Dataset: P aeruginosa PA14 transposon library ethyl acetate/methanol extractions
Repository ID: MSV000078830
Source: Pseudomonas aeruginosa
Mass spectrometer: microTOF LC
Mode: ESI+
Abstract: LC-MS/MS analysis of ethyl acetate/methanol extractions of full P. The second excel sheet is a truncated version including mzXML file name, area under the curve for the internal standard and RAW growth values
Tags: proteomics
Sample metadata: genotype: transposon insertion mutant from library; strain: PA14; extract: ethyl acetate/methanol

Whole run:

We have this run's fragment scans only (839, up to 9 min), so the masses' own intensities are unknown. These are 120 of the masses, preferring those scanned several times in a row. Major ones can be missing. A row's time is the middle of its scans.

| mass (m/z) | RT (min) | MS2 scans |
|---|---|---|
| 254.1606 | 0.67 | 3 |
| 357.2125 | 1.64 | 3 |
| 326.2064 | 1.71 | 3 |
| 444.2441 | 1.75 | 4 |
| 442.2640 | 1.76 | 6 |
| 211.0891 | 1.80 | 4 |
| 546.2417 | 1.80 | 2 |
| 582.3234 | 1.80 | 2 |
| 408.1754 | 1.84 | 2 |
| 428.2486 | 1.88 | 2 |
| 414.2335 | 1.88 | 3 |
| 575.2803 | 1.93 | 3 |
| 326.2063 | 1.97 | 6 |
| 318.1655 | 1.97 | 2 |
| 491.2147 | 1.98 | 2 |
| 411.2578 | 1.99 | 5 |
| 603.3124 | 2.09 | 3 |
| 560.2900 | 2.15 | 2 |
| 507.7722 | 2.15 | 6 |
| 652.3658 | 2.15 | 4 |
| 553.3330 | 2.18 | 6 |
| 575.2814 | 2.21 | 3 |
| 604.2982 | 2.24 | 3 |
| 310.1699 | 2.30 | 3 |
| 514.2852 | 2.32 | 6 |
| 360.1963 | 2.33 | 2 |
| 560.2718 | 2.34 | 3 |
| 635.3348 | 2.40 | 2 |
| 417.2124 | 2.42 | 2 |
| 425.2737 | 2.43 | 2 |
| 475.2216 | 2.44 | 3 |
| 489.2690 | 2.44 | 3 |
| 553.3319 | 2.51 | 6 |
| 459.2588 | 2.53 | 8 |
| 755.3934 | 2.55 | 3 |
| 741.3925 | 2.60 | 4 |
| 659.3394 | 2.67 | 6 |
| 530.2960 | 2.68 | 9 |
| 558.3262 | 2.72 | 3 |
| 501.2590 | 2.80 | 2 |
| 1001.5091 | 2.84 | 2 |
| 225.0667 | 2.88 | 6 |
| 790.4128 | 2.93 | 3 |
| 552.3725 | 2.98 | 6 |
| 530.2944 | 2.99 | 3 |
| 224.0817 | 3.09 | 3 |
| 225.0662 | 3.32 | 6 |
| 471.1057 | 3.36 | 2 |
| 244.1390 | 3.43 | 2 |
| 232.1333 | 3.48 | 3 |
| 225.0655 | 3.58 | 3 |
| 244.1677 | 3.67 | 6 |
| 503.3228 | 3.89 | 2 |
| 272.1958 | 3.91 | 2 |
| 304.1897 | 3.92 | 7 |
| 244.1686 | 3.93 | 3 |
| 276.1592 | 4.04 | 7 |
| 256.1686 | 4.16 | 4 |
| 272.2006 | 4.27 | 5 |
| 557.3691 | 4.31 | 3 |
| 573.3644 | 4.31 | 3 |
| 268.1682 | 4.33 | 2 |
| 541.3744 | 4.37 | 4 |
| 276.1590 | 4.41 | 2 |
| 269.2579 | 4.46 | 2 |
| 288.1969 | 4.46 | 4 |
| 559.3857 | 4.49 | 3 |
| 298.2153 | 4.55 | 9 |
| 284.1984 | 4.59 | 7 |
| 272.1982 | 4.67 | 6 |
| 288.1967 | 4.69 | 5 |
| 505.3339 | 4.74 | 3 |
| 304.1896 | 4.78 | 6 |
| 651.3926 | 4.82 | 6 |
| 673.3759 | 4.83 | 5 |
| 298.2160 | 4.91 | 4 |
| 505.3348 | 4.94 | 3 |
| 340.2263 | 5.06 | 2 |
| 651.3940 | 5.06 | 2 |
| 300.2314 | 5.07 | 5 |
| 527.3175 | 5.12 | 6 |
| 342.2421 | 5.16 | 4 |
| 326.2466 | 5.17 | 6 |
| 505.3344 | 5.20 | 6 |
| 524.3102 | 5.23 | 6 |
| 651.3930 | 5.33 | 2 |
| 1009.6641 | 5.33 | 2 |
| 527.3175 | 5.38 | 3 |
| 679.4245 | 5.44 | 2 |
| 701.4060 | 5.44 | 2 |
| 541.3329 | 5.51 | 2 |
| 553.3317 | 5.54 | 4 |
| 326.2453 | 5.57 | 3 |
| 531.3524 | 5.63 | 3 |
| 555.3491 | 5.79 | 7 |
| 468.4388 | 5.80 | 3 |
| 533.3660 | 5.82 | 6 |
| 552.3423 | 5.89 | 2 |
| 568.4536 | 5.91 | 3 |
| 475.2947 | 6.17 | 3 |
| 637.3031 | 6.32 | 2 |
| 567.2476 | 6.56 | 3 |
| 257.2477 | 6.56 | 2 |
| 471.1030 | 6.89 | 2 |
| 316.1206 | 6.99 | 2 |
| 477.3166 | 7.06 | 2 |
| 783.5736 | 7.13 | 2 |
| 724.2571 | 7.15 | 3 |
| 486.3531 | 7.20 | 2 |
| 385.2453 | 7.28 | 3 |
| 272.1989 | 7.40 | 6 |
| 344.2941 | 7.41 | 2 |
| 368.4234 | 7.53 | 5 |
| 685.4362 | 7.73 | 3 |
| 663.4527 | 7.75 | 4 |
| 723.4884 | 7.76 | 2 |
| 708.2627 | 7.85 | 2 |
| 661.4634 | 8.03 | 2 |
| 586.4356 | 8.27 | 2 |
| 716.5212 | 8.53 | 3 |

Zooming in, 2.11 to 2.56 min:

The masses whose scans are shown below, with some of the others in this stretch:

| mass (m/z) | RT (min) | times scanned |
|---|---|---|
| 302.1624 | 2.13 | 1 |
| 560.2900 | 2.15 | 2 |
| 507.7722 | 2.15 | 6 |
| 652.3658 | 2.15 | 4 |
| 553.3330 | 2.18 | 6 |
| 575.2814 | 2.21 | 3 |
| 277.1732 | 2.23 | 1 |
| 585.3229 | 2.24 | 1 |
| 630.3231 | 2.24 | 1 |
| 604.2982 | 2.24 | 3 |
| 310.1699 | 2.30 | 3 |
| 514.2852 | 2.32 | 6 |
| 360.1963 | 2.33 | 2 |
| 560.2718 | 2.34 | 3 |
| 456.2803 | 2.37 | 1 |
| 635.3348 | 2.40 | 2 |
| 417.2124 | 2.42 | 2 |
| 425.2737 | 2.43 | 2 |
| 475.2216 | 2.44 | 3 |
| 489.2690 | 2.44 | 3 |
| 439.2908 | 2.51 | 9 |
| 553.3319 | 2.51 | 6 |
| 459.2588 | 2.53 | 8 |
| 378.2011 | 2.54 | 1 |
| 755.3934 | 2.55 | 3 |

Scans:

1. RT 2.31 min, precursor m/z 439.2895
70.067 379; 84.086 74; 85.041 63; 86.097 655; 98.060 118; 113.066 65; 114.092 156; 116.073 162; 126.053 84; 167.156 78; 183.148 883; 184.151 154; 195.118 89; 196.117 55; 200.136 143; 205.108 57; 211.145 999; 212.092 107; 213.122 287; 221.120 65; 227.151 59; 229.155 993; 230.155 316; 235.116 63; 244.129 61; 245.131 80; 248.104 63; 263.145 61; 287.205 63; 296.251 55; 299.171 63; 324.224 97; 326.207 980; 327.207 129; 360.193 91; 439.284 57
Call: Ion C22H39N4O5+, likely [M+H]+ of C22H38N4O5; structure open. (p = 0.94).
Chance of each structure for C22H38N4O5 [M+H]+:
  CC(C)CC(N)C(=O)N1CCCC1C(=O)N1CCCC1C(=O)NC(CC(C)C)C(=O)O 0.12
  CCC(C)C(NC(=O)C1CCCN1C(=O)C1CCCN1C(=O)C(N)CC(C)C)C(=O)O (in silico) 0.07
  CCC(C)C(N)C(=O)N1CCCC1C(=O)N1CCCC1C(=O)NC(C(=O)O)C(C)CC (in silico) 0.04
  something else 0.77

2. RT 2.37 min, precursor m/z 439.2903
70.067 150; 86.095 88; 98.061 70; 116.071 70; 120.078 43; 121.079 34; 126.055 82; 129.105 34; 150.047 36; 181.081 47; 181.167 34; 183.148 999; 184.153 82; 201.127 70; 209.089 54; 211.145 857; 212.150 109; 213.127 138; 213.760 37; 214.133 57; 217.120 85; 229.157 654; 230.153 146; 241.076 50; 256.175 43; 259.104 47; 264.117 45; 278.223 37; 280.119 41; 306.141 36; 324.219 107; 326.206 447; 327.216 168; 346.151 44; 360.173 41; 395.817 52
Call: Fragment formulas: 326.206 C16H28N3O4+, 211.145 C11H19N2O2+, 183.148 C10H19N2O+. Ion C22H39N4O5+, likely [M+H]+ of C22H38N4O5; structure open. (p = 0.94).
Chance of each structure for C22H38N4O5 [M+H]+:
  CC(C)CC(N)C(=O)N1CCCC1C(=O)N1CCCC1C(=O)NC(CC(C)C)C(=O)O 0.09
  CCC(C)C(N)C(=O)N1CCCC1C(=O)N1CCCC1C(=O)NC(CC(C)C)C(=O)O (in silico) 0.07
  CCC(C)C(NC(=O)C1CCCN1C(=O)C1CCCN1C(=O)C(N)CC(C)C)C(=O)O (in silico) 0.04
  CCC(C)C(N)C(=O)N1CCCC1C(=O)N1CCCC1C(=O)NC(C(=O)O)C(C)CC (in silico) 0.04
  something else 0.76

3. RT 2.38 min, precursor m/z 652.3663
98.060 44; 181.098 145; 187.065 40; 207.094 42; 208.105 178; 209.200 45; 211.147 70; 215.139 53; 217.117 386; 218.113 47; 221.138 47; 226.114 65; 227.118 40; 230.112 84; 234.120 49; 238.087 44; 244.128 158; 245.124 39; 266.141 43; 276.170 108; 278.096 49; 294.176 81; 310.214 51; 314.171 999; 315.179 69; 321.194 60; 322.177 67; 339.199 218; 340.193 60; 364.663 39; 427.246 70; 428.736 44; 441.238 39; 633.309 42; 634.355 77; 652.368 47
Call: Assigned ions: 276.170 C15H22N3O2+, 208.105 C5H14N5O4+, 181.098 C9H13N2O2+. Ion C30H50N7O9+, likely [M+H]+ of C30H49N7O9; structure open. (p = 0.92). Class: Polypeptides.
Chance of each structure for C30H49N7O9 [M+H]+:
  CC(C)CC(NC(=O)C1CCCN1C(=O)C(N)CCC(N)=O)C(=O)N1CCCC1C(=O)N1CCCC1C(=O)NC(C(=O)O)C(C)O (in silico) 0.08
  CCC(C)C(NC(=O)C1CCCN1C(=O)C(N)CCC(N)=O)C(=O)N1CCCC1C(=O)N1CCCC1C(=O)NC(C(=O)O)C(C)O (in silico) 0.04
  something else 0.88

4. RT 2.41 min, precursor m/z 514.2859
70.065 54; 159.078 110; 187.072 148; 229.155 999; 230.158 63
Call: Ion formula C23H40N5O8+; adduct and structure open. (p = 0.99)

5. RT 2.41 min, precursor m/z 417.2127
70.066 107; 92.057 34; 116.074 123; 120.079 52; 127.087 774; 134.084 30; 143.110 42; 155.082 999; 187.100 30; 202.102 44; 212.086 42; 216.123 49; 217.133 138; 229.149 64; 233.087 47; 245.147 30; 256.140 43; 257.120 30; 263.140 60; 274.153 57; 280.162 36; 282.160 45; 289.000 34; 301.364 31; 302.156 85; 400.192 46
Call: Ion C21H29N4O5+, likely [M+H]+ of C21H28N4O5; structure open. (p = 0.94).
Chance of each structure for C21H28N4O5 [M+H]+:
  NCC(=O)N1CCCC1C(=O)NC(Cc1ccccc1)C(=O)N1CCCC1C(=O)O (in silico) 0.21
  something else 0.79

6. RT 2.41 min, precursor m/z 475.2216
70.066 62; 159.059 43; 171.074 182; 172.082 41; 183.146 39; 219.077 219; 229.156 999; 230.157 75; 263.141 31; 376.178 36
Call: Ion C20H35N4O7S+, likely [M+H]+ of C20H34N4O7S; structure open. (p = 0.95).
Chance of each structure for C20H34N4O7S [M+H]+:
  CCC(C)C(NC(=O)C1CCCN1C(=O)C(CCSC)NC(=O)C(N)CC(=O)O)C(=O)O (in silico) 0.10
  CSCCC(NC(=O)C(N)CC(=O)O)C(=O)N1CCCC1C(=O)NC(CC(C)C)C(=O)O (in silico) 0.04
  something else 0.86

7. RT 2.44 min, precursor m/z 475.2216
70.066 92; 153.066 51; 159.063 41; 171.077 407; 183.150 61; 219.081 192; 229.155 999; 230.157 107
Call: Ion formula C20H35N4O7S+; adduct and structure open. (p = 0.99)

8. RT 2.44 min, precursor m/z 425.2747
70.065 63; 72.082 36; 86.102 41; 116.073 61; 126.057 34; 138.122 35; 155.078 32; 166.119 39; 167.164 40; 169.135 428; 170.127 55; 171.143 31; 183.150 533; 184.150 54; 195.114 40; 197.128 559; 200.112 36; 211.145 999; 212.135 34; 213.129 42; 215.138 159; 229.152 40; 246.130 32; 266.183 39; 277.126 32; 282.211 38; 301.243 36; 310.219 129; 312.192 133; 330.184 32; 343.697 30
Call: Ion C21H37N4O5+, likely [M+H]+ of C21H36N4O5; structure open. (p = 0.90)

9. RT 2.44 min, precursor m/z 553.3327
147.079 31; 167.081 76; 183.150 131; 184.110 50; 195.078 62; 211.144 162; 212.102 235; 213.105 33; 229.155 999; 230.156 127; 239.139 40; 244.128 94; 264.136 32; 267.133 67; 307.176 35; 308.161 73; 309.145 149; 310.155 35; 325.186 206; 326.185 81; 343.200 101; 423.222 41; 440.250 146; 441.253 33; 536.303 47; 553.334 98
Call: Assigned product ions: 229.155 C11H21N2O3+, 212.102 C9H14N3O3+, 211.144 C11H19N2O2+. Ion C26H45N6O7+, likely [M+H]+ of C26H44N6O7; structure open. (p = 0.98)

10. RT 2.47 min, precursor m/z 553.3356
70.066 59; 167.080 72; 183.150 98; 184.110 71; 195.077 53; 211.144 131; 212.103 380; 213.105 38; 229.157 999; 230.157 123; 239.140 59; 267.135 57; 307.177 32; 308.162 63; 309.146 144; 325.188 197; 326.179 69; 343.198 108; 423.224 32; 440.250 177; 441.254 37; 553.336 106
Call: Assigned product ions: 325.188 C15H25N4O4+, 309.146 C15H21N2O5+, 308.162 C15H22N3O4+, 212.103 C9H14N3O3+, 211.144 C11H19N2O2+, 183.150 C10H19N2O+. Ion C26H45N6O7+, likely [M+H]+ of C26H44N6O7; structure open. (p = 1.00)

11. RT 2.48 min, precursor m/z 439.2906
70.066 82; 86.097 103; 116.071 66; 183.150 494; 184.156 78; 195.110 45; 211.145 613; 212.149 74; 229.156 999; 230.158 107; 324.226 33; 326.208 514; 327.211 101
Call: Ion C22H39N4O5+, likely [M+H]+ of C22H38N4O5; structure open. (p = 0.97).
Chance of each structure for C22H38N4O5 [M+H]+:
  CC(C)CC(N)C(=O)N1CCCC1C(=O)N1CCCC1C(=O)NC(CC(C)C)C(=O)O 0.09
  CCC(C)C(N)C(=O)N1CCCC1C(=O)N1CCCC1C(=O)NC(CC(C)C)C(=O)O (in silico) 0.07
  CCC(C)C(NC(=O)C1CCCN1C(=O)C1CCCN1C(=O)C(N)CC(C)C)C(=O)O (in silico) 0.04
  CCC(C)C(N)C(=O)N1CCCC1C(=O)N1CCCC1C(=O)NC(C(=O)O)C(C)CC (in silico) 0.04
  something else 0.76

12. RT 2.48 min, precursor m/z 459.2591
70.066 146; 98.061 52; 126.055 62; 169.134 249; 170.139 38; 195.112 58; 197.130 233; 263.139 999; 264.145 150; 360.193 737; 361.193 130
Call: Ion C24H35N4O5+, likely [M+H]+ of C24H34N4O5; structure open. (p = 0.99). Class: Polypeptides.
Chance of each structure for C24H34N4O5 [M+H]+:
  CC(C)C(N)C(=O)N1CCCC1C(=O)N1CCCC1C(=O)NC(Cc1ccccc1)C(=O)O (in silico) 0.23
  something else 0.77

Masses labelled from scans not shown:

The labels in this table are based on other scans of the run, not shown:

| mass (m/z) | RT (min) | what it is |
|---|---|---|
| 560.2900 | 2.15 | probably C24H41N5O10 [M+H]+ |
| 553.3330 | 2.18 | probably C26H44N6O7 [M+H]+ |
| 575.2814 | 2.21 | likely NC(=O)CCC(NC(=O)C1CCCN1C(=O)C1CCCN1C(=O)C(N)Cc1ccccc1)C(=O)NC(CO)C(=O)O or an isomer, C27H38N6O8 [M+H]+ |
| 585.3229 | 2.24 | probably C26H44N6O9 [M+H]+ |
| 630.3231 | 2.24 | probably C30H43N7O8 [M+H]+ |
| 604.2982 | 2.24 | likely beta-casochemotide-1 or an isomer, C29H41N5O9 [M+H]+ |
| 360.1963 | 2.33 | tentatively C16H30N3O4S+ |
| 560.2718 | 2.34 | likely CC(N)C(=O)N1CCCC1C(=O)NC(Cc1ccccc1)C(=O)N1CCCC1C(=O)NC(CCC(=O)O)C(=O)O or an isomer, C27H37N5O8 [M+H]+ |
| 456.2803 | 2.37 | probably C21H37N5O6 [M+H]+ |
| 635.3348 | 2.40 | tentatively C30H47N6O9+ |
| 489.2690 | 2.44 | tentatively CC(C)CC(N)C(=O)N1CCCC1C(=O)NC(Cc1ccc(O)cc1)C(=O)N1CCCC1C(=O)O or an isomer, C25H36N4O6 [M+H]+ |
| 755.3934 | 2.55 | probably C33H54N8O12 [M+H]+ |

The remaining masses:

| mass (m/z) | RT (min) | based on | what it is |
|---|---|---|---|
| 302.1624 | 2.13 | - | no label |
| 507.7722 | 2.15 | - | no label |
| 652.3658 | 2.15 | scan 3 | probably C30H49N7O9 [M+H]+ |
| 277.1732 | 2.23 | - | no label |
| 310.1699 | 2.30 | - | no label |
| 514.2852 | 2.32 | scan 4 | C23H40N5O8+ |
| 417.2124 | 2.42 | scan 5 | probably C21H28N4O5 [M+H]+ |
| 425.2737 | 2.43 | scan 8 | probably C21H36N4O5 [M+H]+ |
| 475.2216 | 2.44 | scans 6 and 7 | probably C20H34N4O7S [M+H]+ |
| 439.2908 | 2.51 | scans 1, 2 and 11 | probably C22H38N4O5 [M+H]+ |
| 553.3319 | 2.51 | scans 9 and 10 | probably C26H44N6O7 [M+H]+ |
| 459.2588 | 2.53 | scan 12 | probably C24H34N4O5 [M+H]+ |
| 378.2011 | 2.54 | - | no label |